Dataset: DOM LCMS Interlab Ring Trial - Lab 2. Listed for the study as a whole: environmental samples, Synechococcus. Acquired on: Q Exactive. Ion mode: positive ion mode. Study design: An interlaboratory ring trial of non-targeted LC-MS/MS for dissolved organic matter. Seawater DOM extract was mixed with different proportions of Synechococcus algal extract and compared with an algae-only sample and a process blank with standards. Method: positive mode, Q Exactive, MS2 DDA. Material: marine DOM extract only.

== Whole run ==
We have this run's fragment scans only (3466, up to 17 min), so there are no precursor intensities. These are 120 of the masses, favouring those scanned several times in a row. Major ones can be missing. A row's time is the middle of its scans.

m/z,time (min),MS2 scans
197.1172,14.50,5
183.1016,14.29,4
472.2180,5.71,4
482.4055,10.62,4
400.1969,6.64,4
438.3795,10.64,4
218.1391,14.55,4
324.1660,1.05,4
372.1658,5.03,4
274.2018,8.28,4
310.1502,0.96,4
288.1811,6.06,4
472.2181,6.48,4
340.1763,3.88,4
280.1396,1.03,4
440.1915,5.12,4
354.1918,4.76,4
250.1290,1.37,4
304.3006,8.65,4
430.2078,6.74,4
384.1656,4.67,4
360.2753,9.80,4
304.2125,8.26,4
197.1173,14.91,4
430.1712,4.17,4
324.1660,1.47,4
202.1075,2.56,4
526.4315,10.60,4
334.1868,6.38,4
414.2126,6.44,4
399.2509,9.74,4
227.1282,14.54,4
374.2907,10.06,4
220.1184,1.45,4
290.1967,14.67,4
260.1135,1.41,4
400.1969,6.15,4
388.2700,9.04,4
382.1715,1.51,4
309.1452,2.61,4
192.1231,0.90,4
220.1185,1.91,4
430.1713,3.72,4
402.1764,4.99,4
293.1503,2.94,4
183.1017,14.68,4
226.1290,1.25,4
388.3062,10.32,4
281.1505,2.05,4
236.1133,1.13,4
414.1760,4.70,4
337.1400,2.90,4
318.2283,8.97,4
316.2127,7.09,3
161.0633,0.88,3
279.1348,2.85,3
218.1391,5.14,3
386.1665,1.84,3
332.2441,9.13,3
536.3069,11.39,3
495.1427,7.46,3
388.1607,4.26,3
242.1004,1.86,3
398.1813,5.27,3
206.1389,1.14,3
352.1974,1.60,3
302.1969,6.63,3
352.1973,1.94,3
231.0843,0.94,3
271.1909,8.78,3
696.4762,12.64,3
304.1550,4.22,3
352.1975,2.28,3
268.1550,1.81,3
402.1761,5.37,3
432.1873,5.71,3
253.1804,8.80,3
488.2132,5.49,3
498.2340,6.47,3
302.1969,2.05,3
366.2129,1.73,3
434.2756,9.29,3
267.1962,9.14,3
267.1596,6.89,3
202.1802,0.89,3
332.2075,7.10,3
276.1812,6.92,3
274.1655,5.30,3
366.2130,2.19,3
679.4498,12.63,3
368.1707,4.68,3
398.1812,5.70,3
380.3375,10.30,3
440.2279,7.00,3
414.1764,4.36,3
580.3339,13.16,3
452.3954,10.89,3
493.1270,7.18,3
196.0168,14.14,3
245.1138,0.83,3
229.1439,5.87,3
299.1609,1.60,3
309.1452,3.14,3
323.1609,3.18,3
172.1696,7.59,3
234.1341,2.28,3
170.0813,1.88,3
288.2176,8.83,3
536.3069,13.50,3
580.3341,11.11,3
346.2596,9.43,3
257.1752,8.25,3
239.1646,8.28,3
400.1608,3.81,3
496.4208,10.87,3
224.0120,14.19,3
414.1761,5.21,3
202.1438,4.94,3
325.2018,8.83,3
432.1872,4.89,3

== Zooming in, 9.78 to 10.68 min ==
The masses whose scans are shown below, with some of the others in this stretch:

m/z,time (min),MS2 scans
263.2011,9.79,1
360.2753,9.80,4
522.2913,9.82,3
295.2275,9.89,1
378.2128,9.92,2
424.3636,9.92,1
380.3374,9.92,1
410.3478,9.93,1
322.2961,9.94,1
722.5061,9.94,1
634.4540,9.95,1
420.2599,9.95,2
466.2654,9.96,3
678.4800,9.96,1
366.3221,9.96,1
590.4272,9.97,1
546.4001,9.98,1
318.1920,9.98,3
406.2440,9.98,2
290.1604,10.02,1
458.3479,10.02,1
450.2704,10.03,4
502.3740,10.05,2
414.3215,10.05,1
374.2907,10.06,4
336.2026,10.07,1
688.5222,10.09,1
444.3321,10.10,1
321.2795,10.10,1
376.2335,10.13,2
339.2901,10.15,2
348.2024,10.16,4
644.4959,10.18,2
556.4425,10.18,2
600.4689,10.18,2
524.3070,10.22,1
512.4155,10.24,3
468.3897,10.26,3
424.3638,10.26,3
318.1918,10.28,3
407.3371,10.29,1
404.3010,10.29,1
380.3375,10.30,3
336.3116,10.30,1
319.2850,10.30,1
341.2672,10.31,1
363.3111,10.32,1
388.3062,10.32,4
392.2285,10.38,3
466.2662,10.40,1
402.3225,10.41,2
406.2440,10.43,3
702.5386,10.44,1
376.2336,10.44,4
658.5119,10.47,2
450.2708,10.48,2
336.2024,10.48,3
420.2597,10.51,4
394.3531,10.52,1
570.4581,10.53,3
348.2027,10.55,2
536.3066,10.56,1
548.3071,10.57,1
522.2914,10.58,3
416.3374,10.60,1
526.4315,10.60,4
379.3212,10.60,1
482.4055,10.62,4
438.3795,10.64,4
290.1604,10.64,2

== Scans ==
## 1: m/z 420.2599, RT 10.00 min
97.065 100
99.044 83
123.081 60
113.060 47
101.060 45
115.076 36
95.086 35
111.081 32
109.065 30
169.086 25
C20H38NO8+; most likely C20H34O8 as [M+NH4]+. No structure assigned. (p = 0.94).
Peak formulas, by exact mass: 95.086 = C7H11+; 97.065 = C6H9O+; 99.044 = C5H7O2+; 101.060 = C5H9O2+; 109.065 = C7H9O+; 111.081 = C7H11O+; 113.060 = C6H9O2+; 115.076 = C6H11O2+; 169.086 = C9H13O3+

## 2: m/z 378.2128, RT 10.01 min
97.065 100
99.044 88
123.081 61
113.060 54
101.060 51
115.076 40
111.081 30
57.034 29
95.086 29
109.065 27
The ion is C17H32NO8+. (p = 0.95).
Peak formulas, by exact mass: 57.034 = C3H5O+; 95.086 = C7H11+; 97.065 = C6H9O+; 99.044 = C5H7O2+; 101.060 = C5H9O2+; 109.065 = C7H9O+; 111.081 = C7H11O+; 113.060 = C6H9O2+; 115.076 = C6H11O2+
Possible structures for C17H28O8 [M+NH4]+ (probability): 0.13 C(OCC(COCC1CO1)(COCC1CO1)COCC1CO1)C1CO1; 0.87 none of these

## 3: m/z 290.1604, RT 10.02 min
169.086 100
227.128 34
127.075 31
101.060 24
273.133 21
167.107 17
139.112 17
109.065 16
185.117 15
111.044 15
The ion is C13H24NO6+. (p = 0.99).
Peak formulas, by exact mass: 101.060 = C5H9O2+; 109.065 = C7H9O+; 111.044 = C6H7O2+; 127.075 = C7H11O2+; 139.112 = C9H15O+; 167.107 = C10H15O2+; 169.086 = C9H13O3+; 185.117 = C10H17O3+; 227.128 = C12H19O4+ (CH5NO2 lost); 273.133 = C13H21O6+ (NH3 lost)

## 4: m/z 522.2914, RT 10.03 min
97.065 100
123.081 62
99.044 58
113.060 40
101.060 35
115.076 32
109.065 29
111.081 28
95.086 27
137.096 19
Level 4: C24H40O11 | [M+NH4]+.
Peak formulas, by exact mass: 95.086 = C7H11+; 97.065 = C6H9O+; 99.044 = C5H7O2+; 101.060 = C5H9O2+; 109.065 = C7H9O+; 111.081 = C7H11O+; 113.060 = C6H9O2+; 115.076 = C6H11O2+

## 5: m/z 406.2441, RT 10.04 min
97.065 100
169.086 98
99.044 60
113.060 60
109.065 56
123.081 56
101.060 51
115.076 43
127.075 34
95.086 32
C19H36NO8+; most likely C19H32O8 as [M+NH4]+. No structure assigned. (p = 0.90).
Peak formulas, by exact mass: 95.086 = C7H11+; 97.065 = C6H9O+; 99.044 = C5H7O2+; 101.060 = C5H9O2+; 109.065 = C7H9O+; 113.060 = C6H9O2+; 115.076 = C6H11O2+; 127.075 = C7H11O2+; 169.086 = C9H13O3+

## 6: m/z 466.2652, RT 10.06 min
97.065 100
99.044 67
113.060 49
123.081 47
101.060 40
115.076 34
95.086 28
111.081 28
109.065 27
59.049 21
C21H40NO10+; most likely C21H36O10 as [M+NH4]+. No structure assigned. (p = 0.91).
Peak formulas, by exact mass: 59.049 = C3H7O+; 95.086 = C7H11+; 97.065 = C6H9O+; 99.044 = C5H7O2+; 101.060 = C5H9O2+; 109.065 = C7H9O+; 111.081 = C7H11O+; 113.060 = C6H9O2+; 115.076 = C6H11O2+

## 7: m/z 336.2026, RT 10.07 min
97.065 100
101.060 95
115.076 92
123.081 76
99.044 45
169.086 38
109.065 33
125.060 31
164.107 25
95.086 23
The ion is C15H30NO7+. (p = 0.98).
Peak formulas, by exact mass: 95.086 = C7H11+; 97.065 = C6H9O+; 99.044 = C5H7O2+; 101.060 = C5H9O2+; 109.065 = C7H9O+; 115.076 = C6H11O2+; 125.060 = C7H9O2+; 164.107 = C10H14NO+; 169.086 = C9H13O3+

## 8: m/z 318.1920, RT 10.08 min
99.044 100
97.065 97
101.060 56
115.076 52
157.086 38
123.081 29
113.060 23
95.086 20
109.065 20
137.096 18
The ion is C15H28NO6+. (p = 0.98).
Peak formulas, by exact mass: 95.086 = C7H11+; 97.065 = C6H9O+; 99.044 = C5H7O2+; 101.060 = C5H9O2+; 109.065 = C7H9O+; 113.060 = C6H9O2+; 115.076 = C6H11O2+; 157.086 = C8H13O3+

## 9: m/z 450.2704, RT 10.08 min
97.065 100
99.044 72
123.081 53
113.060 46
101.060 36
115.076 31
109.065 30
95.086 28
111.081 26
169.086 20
C21H40NO9+; most likely C21H36O9 as [M+NH4]+. No structure assigned. (p = 0.97).
Peak formulas, by exact mass: 95.086 = C7H11+; 97.065 = C6H9O+; 99.044 = C5H7O2+; 101.060 = C5H9O2+; 109.065 = C7H9O+; 111.081 = C7H11O+; 113.060 = C6H9O2+; 115.076 = C6H11O2+; 169.086 = C9H13O3+

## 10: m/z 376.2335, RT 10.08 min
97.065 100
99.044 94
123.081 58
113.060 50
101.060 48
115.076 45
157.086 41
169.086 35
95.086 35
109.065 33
C18H34NO7+; most likely C18H30O7 as [M+NH4]+. No structure assigned. (p = 0.95).
Peak formulas, by exact mass: 95.086 = C7H11+; 97.065 = C6H9O+; 99.044 = C5H7O2+; 101.060 = C5H9O2+; 109.065 = C7H9O+; 113.060 = C6H9O2+; 115.076 = C6H11O2+; 157.086 = C8H13O3+; 169.086 = C9H13O3+

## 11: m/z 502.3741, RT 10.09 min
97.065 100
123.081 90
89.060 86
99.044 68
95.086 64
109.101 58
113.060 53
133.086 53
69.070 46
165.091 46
Ion formula probably C27H52NO7+. (p = 0.72).
Peak formulas, by exact mass: 69.070 = C5H9+; 95.086 = C7H11+; 97.065 = C6H9O+; 99.044 = C5H7O2+; 109.101 = C8H13+; 113.060 = C6H9O2+; 165.091 = C10H13O2+

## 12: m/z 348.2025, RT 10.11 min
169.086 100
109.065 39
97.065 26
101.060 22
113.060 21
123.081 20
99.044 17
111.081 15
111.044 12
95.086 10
C16H30NO7+; most likely C16H26O7 as [M+NH4]+. No structure assigned. (p = 0.96).
Peak formulas, by exact mass: 95.086 = C7H11+; 97.065 = C6H9O+; 99.044 = C5H7O2+; 101.060 = C5H9O2+; 109.065 = C7H9O+; 111.044 = C6H7O2+; 111.081 = C7H11O+; 113.060 = C6H9O2+; 169.086 = C9H13O3+

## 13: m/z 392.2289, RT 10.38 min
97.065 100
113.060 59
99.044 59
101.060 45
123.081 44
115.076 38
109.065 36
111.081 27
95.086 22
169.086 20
C18H34NO8+; most likely C18H30O8 as [M+NH4]+. No structure assigned. (p = 0.96).
Peak formulas, by exact mass: 95.086 = C7H11+; 97.065 = C6H9O+; 99.044 = C5H7O2+; 101.060 = C5H9O2+; 109.065 = C7H9O+; 111.081 = C7H11O+; 113.060 = C6H9O2+; 115.076 = C6H11O2+; 169.086 = C9H13O3+
Possible structures for C18H30O8 [M+NH4]+ (probability): 0.07 CC(OCC1CO1)C(OCC1CO1)C(OCC1CO1)C(C)OCC1CO1; 0.04 C(OCC(COCC1CO1)C(COCC1CO1)COCC1CO1)C1CO1; 0.89 none of these

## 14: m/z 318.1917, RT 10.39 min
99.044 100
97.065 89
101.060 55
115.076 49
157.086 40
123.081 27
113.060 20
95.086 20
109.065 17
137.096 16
The ion is C15H28NO6+. (p = 0.98).
Peak formulas, by exact mass: 95.086 = C7H11+; 97.065 = C6H9O+; 99.044 = C5H7O2+; 101.060 = C5H9O2+; 109.065 = C7H9O+; 113.060 = C6H9O2+; 115.076 = C6H11O2+; 157.086 = C8H13O3+

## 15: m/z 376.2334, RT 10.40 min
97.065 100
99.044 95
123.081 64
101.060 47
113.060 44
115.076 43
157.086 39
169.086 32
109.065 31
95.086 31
C18H34NO7+; most likely C18H30O7 as [M+NH4]+. No structure assigned. (p = 0.95).
Peak formulas, by exact mass: 95.086 = C7H11+; 97.065 = C6H9O+; 99.044 = C5H7O2+; 101.060 = C5H9O2+; 109.065 = C7H9O+; 113.060 = C6H9O2+; 115.076 = C6H11O2+; 157.086 = C8H13O3+; 169.086 = C9H13O3+

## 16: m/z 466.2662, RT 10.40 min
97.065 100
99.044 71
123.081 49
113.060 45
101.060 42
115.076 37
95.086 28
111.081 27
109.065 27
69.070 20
C21H40NO10+; most likely C21H36O10 as [M+NH4]+. No structure assigned. (p = 0.91).
Peak formulas, by exact mass: 69.070 = C5H9+; 95.086 = C7H11+; 97.065 = C6H9O+; 99.044 = C5H7O2+; 101.060 = C5H9O2+; 109.065 = C7H9O+; 111.081 = C7H11O+; 113.060 = C6H9O2+; 115.076 = C6H11O2+

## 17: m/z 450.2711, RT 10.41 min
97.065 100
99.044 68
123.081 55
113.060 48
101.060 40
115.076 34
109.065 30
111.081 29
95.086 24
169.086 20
C21H40NO9+; most likely C21H36O9 as [M+NH4]+. No structure assigned. (p = 0.97).
Peak formulas, by exact mass: 95.086 = C7H11+; 97.065 = C6H9O+; 99.044 = C5H7O2+; 101.060 = C5H9O2+; 109.065 = C7H9O+; 111.081 = C7H11O+; 113.060 = C6H9O2+; 115.076 = C6H11O2+; 169.086 = C9H13O3+

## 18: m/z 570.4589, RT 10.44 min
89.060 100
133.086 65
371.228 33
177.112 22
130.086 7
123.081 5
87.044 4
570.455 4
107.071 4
C29H64NO9+; most likely C29H60O9 as [M+NH4]+. No structure assigned. (p = 0.94). Likely class: Organooxygen compounds.
Peak formulas, by exact mass: 87.044 = C4H7O2+; 89.060 = C4H9O2+; 107.071 = C4H11O3+; 133.086 = C6H13O3+; 177.112 = C8H17O4+; 371.228 = C16H35O9+; 570.455 = C29H64NO9+ precursor
Possible structures for C29H60O9 [M+NH4]+ (probability): 0.26 CCCCCCCCCCCC(C)OCCOCCOCCOCCOCCOCCOCCOCCO; 0.14 CCCCCCCCCCCCCOCCOCCOCCOCCOCCOCCOCCOCCO; 0.04 CCCCCCCCCCC(CC)OCCOCCOCCOCCOCCOCCOCCOCCO (in silico); 0.03 CCCCCCC(CCCCCC)OCCOCCOCCOCCOCCOCCOCCOCCO (in silico); 0.53 none of these

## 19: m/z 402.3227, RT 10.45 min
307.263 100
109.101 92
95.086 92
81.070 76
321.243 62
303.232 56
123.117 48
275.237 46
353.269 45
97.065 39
C22H44NO5+; most likely C22H40O5 as [M+NH4]+. No structure assigned. (p = 0.95).
Peak formulas, by exact mass: 81.070 = C6H9+; 95.086 = C7H11+; 97.065 = C6H9O+; 109.101 = C8H13+; 123.117 = C9H15+; 275.237 = C19H31O+; 303.232 = C20H31O2+; 307.263 = C20H35O2+; 321.243 = C20H33O3+; 353.269 = C21H37O4+

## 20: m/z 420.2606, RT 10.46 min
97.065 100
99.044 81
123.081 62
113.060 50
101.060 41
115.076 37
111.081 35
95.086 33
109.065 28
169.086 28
C20H38NO8+; most likely C20H34O8 as [M+NH4]+. No structure assigned. (p = 0.94).
Peak formulas, by exact mass: 95.086 = C7H11+; 97.065 = C6H9O+; 99.044 = C5H7O2+; 101.060 = C5H9O2+; 109.065 = C7H9O+; 111.081 = C7H11O+; 113.060 = C6H9O2+; 115.076 = C6H11O2+; 169.086 = C9H13O3+

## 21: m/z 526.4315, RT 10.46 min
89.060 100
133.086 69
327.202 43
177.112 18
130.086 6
C27H60NO8+; most likely C27H56O8 as [M+NH4]+. No structure assigned. (p = 0.98). Likely class: Organooxygen compounds.
Peak formulas, by exact mass: 327.202 = C14H31O8+
Possible structures for C27H56O8 [M+NH4]+ (probability): 0.19 CCCCCCCCCCCCCOCCOCCOCCOCCOCCOCCOCCO; 0.10 CCCCCCCCCCCC(C)OCCOCCOCCOCCOCCOCCOCCO (in silico); 0.71 none of these

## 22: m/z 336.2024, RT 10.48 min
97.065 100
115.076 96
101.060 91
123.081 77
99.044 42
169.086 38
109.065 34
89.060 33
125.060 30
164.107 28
The ion is C15H30NO7+. (p = 0.98).
Peak formulas, by exact mass: 89.060 = C4H9O2+; 97.065 = C6H9O+; 99.044 = C5H7O2+; 101.060 = C5H9O2+; 109.065 = C7H9O+; 115.076 = C6H11O2+; 125.060 = C7H9O2+; 164.107 = C10H14NO+; 169.086 = C9H13O3+

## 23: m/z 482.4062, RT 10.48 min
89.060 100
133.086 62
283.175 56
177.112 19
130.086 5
C25H56NO7+; most likely C25H52O7 as [M+NH4]+. No structure assigned. (p = 0.92). Likely class: Organooxygen compounds.
Peak formulas, by exact mass: 283.175 = C12H27O7+
Possible structures for C25H52O7 [M+NH4]+ (probability): 0.28 CCCCCCCCCCCCCOCCOCCOCCOCCOCCOCCO; 0.06 CCCCCCCCCCCC(C)OCCOCCOCCOCCOCCOCCO (in silico); 0.66 none of these

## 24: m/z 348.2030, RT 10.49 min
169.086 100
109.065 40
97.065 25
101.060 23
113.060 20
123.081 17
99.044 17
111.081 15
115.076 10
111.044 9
C16H30NO7+; most likely C16H26O7 as [M+NH4]+. No structure assigned. (p = 0.96).
Peak formulas, by exact mass: 97.065 = C6H9O+; 99.044 = C5H7O2+; 101.060 = C5H9O2+; 109.065 = C7H9O+; 111.044 = C6H7O2+; 111.081 = C7H11O+; 113.060 = C6H9O2+; 115.076 = C6H11O2+; 169.086 = C9H13O3+

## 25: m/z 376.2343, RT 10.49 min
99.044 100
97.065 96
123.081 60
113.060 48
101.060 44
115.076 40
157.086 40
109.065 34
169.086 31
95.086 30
C18H34NO7+; most likely C18H30O7 as [M+NH4]+. No structure assigned. (p = 0.95).
Peak formulas, by exact mass: 95.086 = C7H11+; 97.065 = C6H9O+; 99.044 = C5H7O2+; 101.060 = C5H9O2+; 109.065 = C7H9O+; 113.060 = C6H9O2+; 115.076 = C6H11O2+; 157.086 = C8H13O3+; 169.086 = C9H13O3+

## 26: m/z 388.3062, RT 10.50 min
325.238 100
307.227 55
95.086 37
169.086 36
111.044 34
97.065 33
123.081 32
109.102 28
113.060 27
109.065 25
The ion is C21H42NO5+. (p = 1.00).
Peak formulas, by exact mass: 95.086 = C7H11+; 97.065 = C6H9O+; 109.065 = C7H9O+; 109.102 = C8H13+; 111.044 = C6H7O2+; 113.060 = C6H9O2+; 169.086 = C9H13O3+; 307.227 = C19H31O3+; 325.238 = C19H33O4+

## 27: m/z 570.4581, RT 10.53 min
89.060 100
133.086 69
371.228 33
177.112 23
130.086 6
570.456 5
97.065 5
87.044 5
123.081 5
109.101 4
C29H64NO9+; most likely C29H60O9 as [M+NH4]+. No structure assigned. (p = 0.93). Likely class: Organooxygen compounds.
Peak formulas, by exact mass: 87.044 = C4H7O2+; 89.060 = C4H9O2+; 97.065 = C6H9O+; 109.101 = C8H13+; 133.086 = C6H13O3+; 177.112 = C8H17O4+; 371.228 = C16H35O9+; 570.456 = C29H64NO9+ precursor
Possible structures for C29H60O9 [M+NH4]+ (probability): 0.26 CCCCCCCCCCCC(C)OCCOCCOCCOCCOCCOCCOCCOCCO; 0.14 CCCCCCCCCCCCCOCCOCCOCCOCCOCCOCCOCCOCCO; 0.04 CCCCCCCCCCC(CC)OCCOCCOCCOCCOCCOCCOCCOCCO (in silico); 0.03 CCCCCCC(CCCCCC)OCCOCCOCCOCCOCCOCCOCCOCCO (in silico); 0.53 none of these

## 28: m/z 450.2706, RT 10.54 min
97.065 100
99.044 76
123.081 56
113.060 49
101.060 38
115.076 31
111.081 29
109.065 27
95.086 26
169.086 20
C21H40NO9+; most likely C21H36O9 as [M+NH4]+. No structure assigned. (p = 0.97).
Peak formulas, by exact mass: 95.086 = C7H11+; 97.065 = C6H9O+; 99.044 = C5H7O2+; 101.060 = C5H9O2+; 109.065 = C7H9O+; 111.081 = C7H11O+; 113.060 = C6H9O2+; 115.076 = C6H11O2+; 169.086 = C9H13O3+

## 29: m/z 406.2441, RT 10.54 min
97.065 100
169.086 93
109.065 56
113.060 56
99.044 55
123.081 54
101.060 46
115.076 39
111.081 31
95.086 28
C19H36NO8+; most likely C19H32O8 as [M+NH4]+. No structure assigned. (p = 0.90).
Peak formulas, by exact mass: 95.086 = C7H11+; 97.065 = C6H9O+; 99.044 = C5H7O2+; 101.060 = C5H9O2+; 109.065 = C7H9O+; 111.081 = C7H11O+; 113.060 = C6H9O2+; 115.076 = C6H11O2+; 169.086 = C9H13O3+

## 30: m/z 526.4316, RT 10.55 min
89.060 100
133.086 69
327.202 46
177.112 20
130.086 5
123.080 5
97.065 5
C27H60NO8+; most likely C27H56O8 as [M+NH4]+. No structure assigned. (p = 0.97). Likely class: Organooxygen compounds.
Peak formulas, by exact mass: 97.065 = C6H9O+; 327.202 = C14H31O8+
Possible structures for C27H56O8 [M+NH4]+ (probability): 0.19 CCCCCCCCCCCCCOCCOCCOCCOCCOCCOCCOCCO; 0.10 CCCCCCCCCCCC(C)OCCOCCOCCOCCOCCOCCOCCO (in silico); 0.71 none of these

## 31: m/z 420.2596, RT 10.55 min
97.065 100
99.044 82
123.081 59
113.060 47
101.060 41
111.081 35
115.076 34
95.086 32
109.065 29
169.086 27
C20H38NO8+; most likely C20H34O8 as [M+NH4]+. No structure assigned. (p = 0.94).
Peak formulas, by exact mass: 95.086 = C7H11+; 97.065 = C6H9O+; 99.044 = C5H7O2+; 101.060 = C5H9O2+; 109.065 = C7H9O+; 111.081 = C7H11O+; 113.060 = C6H9O2+; 115.076 = C6H11O2+; 169.086 = C9H13O3+

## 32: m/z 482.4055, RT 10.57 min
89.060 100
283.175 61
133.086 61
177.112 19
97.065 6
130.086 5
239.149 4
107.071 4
C25H56NO7+; most likely C25H52O7 as [M+NH4]+. No structure assigned. (p = 0.90). Likely class: Organooxygen compounds.
Peak formulas, by exact mass: 97.065 = C6H9O+; 107.071 = C4H11O3+; 239.149 = C10H23O6+; 283.175 = C12H27O7+
Possible structures for C25H52O7 [M+NH4]+ (probability): 0.28 CCCCCCCCCCCCCOCCOCCOCCOCCOCCOCCO; 0.06 CCCCCCCCCCCC(C)OCCOCCOCCOCCOCCOCCO (in silico); 0.66 none of these

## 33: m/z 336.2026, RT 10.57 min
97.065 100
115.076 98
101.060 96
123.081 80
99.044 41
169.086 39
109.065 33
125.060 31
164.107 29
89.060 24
The ion is C15H30NO7+. (p = 0.98).
Peak formulas, by exact mass: 89.060 = C4H9O2+; 97.065 = C6H9O+; 99.044 = C5H7O2+; 101.060 = C5H9O2+; 109.065 = C7H9O+; 115.076 = C6H11O2+; 125.060 = C7H9O2+; 164.107 = C10H14NO+; 169.086 = C9H13O3+

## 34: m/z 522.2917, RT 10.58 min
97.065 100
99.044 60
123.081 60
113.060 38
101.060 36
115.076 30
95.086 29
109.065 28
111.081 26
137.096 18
Level 4: C24H40O11 | [M+NH4]+.
Peak formulas, by exact mass: 95.086 = C7H11+; 97.065 = C6H9O+; 99.044 = C5H7O2+; 101.060 = C5H9O2+; 109.065 = C7H9O+; 111.081 = C7H11O+; 113.060 = C6H9O2+; 115.076 = C6H11O2+

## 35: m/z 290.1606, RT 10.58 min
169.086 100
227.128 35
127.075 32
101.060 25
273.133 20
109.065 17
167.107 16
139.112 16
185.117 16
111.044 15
The ion is C13H24NO6+. (p = 0.99).
Peak formulas, by exact mass: 101.060 = C5H9O2+; 109.065 = C7H9O+; 111.044 = C6H7O2+; 127.075 = C7H11O2+; 139.112 = C9H15O+; 167.107 = C10H15O2+; 169.086 = C9H13O3+; 185.117 = C10H17O3+; 227.128 = C12H19O4+ (CH5NO2 lost); 273.133 = C13H21O6+ (NH3 lost)

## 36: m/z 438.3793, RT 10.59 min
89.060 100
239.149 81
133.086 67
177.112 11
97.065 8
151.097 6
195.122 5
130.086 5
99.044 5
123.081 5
C23H52NO6+; most likely C23H48O6 as [M+NH4]+. No structure assigned. (p = 0.97). Likely class: Organooxygen compounds.
Peak formulas, by exact mass: 97.065 = C6H9O+; 99.044 = C5H7O2+; 151.097 = C6H15O4+; 195.122 = C8H19O5+; 239.149 = C10H23O6+
Possible structures for C23H48O6 [M+NH4]+ (probability): 0.22 2-[2-[2-[2-(2-tridecoxyethoxy)ethoxy]ethoxy]ethoxy]ethanol, CCCCCCCCCCCCCOCCOCCOCCOCCOCCO; 0.05 CCCCCCCCCCCC(C)OCCOCCOCCOCCOCCO (in silico); 0.73 none of these

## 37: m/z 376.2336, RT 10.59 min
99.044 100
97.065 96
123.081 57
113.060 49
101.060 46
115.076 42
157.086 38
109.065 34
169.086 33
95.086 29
C18H34NO7+; most likely C18H30O7 as [M+NH4]+. No structure assigned. (p = 0.95).
Peak formulas, by exact mass: 95.086 = C7H11+; 97.065 = C6H9O+; 99.044 = C5H7O2+; 101.060 = C5H9O2+; 109.065 = C7H9O+; 113.060 = C6H9O2+; 115.076 = C6H11O2+; 157.086 = C8H13O3+; 169.086 = C9H13O3+

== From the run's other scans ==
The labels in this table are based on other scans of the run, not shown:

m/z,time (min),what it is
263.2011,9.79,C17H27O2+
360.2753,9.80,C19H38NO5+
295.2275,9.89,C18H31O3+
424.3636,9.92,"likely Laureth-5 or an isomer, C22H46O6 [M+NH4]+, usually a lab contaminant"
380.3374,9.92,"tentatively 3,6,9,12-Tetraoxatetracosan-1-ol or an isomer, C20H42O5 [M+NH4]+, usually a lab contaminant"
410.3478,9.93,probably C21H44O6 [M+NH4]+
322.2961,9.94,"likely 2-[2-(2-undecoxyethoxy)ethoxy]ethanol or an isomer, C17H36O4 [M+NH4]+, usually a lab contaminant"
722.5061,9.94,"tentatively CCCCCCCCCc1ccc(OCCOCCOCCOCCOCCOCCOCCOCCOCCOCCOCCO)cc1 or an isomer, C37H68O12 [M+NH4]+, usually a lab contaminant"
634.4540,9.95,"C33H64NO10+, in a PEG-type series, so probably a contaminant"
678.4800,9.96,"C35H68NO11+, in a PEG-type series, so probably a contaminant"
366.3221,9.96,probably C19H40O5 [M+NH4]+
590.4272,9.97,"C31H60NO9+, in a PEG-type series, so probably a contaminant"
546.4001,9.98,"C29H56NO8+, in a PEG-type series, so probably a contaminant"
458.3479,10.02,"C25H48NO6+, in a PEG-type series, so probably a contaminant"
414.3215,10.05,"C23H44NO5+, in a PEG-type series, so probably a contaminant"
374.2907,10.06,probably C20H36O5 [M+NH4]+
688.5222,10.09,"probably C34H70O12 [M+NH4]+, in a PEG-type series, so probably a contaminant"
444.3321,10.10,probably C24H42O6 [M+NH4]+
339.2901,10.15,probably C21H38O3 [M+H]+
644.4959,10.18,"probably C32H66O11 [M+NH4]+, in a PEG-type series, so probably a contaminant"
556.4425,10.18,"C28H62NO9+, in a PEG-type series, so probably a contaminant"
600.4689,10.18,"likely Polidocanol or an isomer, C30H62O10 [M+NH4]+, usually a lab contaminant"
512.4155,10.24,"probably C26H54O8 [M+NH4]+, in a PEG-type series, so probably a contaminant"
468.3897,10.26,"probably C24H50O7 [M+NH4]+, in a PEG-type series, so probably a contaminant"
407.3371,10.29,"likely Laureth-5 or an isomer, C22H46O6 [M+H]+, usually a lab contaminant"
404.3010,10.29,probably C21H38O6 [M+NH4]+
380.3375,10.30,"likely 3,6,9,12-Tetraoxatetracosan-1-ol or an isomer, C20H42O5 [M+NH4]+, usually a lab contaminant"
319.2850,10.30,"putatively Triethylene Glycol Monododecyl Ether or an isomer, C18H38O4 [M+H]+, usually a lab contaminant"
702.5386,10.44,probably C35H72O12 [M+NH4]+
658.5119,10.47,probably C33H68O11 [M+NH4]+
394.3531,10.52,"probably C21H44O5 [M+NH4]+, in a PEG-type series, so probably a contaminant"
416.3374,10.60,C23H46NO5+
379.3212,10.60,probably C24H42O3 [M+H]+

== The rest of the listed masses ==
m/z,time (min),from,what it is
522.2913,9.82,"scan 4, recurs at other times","probably C24H40O11 [M+NH4]+ (perhaps background, or a peak's tail)"
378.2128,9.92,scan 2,C17H32NO8+
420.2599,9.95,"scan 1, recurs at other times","probably C20H34O8 [M+NH4]+ (perhaps background, or a peak's tail)"
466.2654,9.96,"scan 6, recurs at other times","probably C21H36O10 [M+NH4]+ (perhaps background, or a peak's tail)"
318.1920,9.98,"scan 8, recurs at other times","C15H28NO6+ (perhaps background, or a peak's tail)"
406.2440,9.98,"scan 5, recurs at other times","probably C19H32O8 [M+NH4]+ (perhaps background, or a peak's tail)"
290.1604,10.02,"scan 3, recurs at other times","C13H24NO6+ (perhaps background, or a peak's tail)"
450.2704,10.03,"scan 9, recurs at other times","probably C21H36O9 [M+NH4]+ (perhaps background, or a peak's tail)"
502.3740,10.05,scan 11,"tentatively C27H52NO7+, in a PEG-type series, so probably a contaminant"
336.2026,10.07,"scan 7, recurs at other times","C15H30NO7+ (perhaps background, or a peak's tail)"
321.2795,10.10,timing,probably [M+H-H2O]+ of the molecule that gives 339.2901 (C21H38O3)
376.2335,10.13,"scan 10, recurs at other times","probably C18H30O7 [M+NH4]+ (perhaps background, or a peak's tail)"
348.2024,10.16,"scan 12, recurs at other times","probably C16H26O7 [M+NH4]+ (perhaps background, or a peak's tail)"
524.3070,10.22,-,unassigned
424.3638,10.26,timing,"probably [M+NH4]+ of the molecule that gives 407.3371 (likely Laureth-5 or an isomer), usually a lab contaminant"
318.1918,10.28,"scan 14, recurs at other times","C15H28NO6+ (perhaps background, or a peak's tail)"
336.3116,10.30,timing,"probably [M+NH4]+ of the molecule that gives 319.2850 (putatively Triethylene Glycol Monododecyl Ether or an isomer), usually a lab contaminant"
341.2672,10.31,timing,"probably [M+Na]+ of the molecule that gives 319.2850 (putatively Triethylene Glycol Monododecyl Ether or an isomer), usually a lab contaminant"
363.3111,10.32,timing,"probably [M+H]+ of the molecule that gives 380.3375 (likely 3,6,9,12-Tetraoxatetracosan-1-ol or an isomer), usually a lab contaminant"
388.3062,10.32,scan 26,C21H42NO5+
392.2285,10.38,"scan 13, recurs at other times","probably C18H30O8 [M+NH4]+ (perhaps background, or a peak's tail)"
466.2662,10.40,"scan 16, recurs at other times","probably C21H36O10 [M+NH4]+ (perhaps background, or a peak's tail)"
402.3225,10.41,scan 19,probably C22H40O5 [M+NH4]+
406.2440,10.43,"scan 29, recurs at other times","probably C19H32O8 [M+NH4]+ (perhaps background, or a peak's tail)"
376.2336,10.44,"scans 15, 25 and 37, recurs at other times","probably C18H30O7 [M+NH4]+ (perhaps background, or a peak's tail)"
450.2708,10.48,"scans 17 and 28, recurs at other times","probably C21H36O9 [M+NH4]+ (perhaps background, or a peak's tail)"
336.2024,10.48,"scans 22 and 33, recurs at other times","C15H30NO7+ (perhaps background, or a peak's tail)"
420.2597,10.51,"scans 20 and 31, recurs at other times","probably C20H34O8 [M+NH4]+ (perhaps background, or a peak's tail)"
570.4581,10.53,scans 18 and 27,"probably C29H60O9 [M+NH4]+, in a PEG-type series, so probably a contaminant"
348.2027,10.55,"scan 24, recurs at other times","probably C16H26O7 [M+NH4]+ (perhaps background, or a peak's tail)"
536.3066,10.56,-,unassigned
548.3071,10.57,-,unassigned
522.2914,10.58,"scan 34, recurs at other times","probably C24H40O11 [M+NH4]+ (perhaps background, or a peak's tail)"
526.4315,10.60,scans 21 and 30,"probably C27H56O8 [M+NH4]+, in a PEG-type series, so probably a contaminant"
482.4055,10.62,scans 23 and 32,"probably C25H52O7 [M+NH4]+, in a PEG-type series, so probably a contaminant"
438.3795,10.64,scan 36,"probably C23H48O6 [M+NH4]+, in a PEG-type series, so probably a contaminant"
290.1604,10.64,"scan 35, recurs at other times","C13H24NO6+ (perhaps background, or a peak's tail)"

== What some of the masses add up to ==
- At 10.15 min, 2 masses probably come from one molecule, C21H38O3: 339.2901 [M+H]+ and 321.2795 [M+H-H2O]+.
- At 10.29 min, 2 masses probably come from one molecule, likely Laureth-5 or an isomer (C22H46O6), usually a lab contaminant: 407.3371 [M+H]+ and 424.3638 [M+NH4]+.
- At 10.30 min, 2 masses probably come from one molecule, likely 3,6,9,12-Tetraoxatetracosan-1-ol or an isomer (C20H42O5), usually a lab contaminant: 380.3375 [M+NH4]+ and 363.3111 [M+H]+.
- At 10.30 min, 3 masses probably come from one molecule, putatively Triethylene Glycol Monododecyl Ether or an isomer (C18H38O4), usually a lab contaminant: 319.2850 [M+H]+, 341.2672 [M+Na]+ and 336.3116 [M+NH4]+.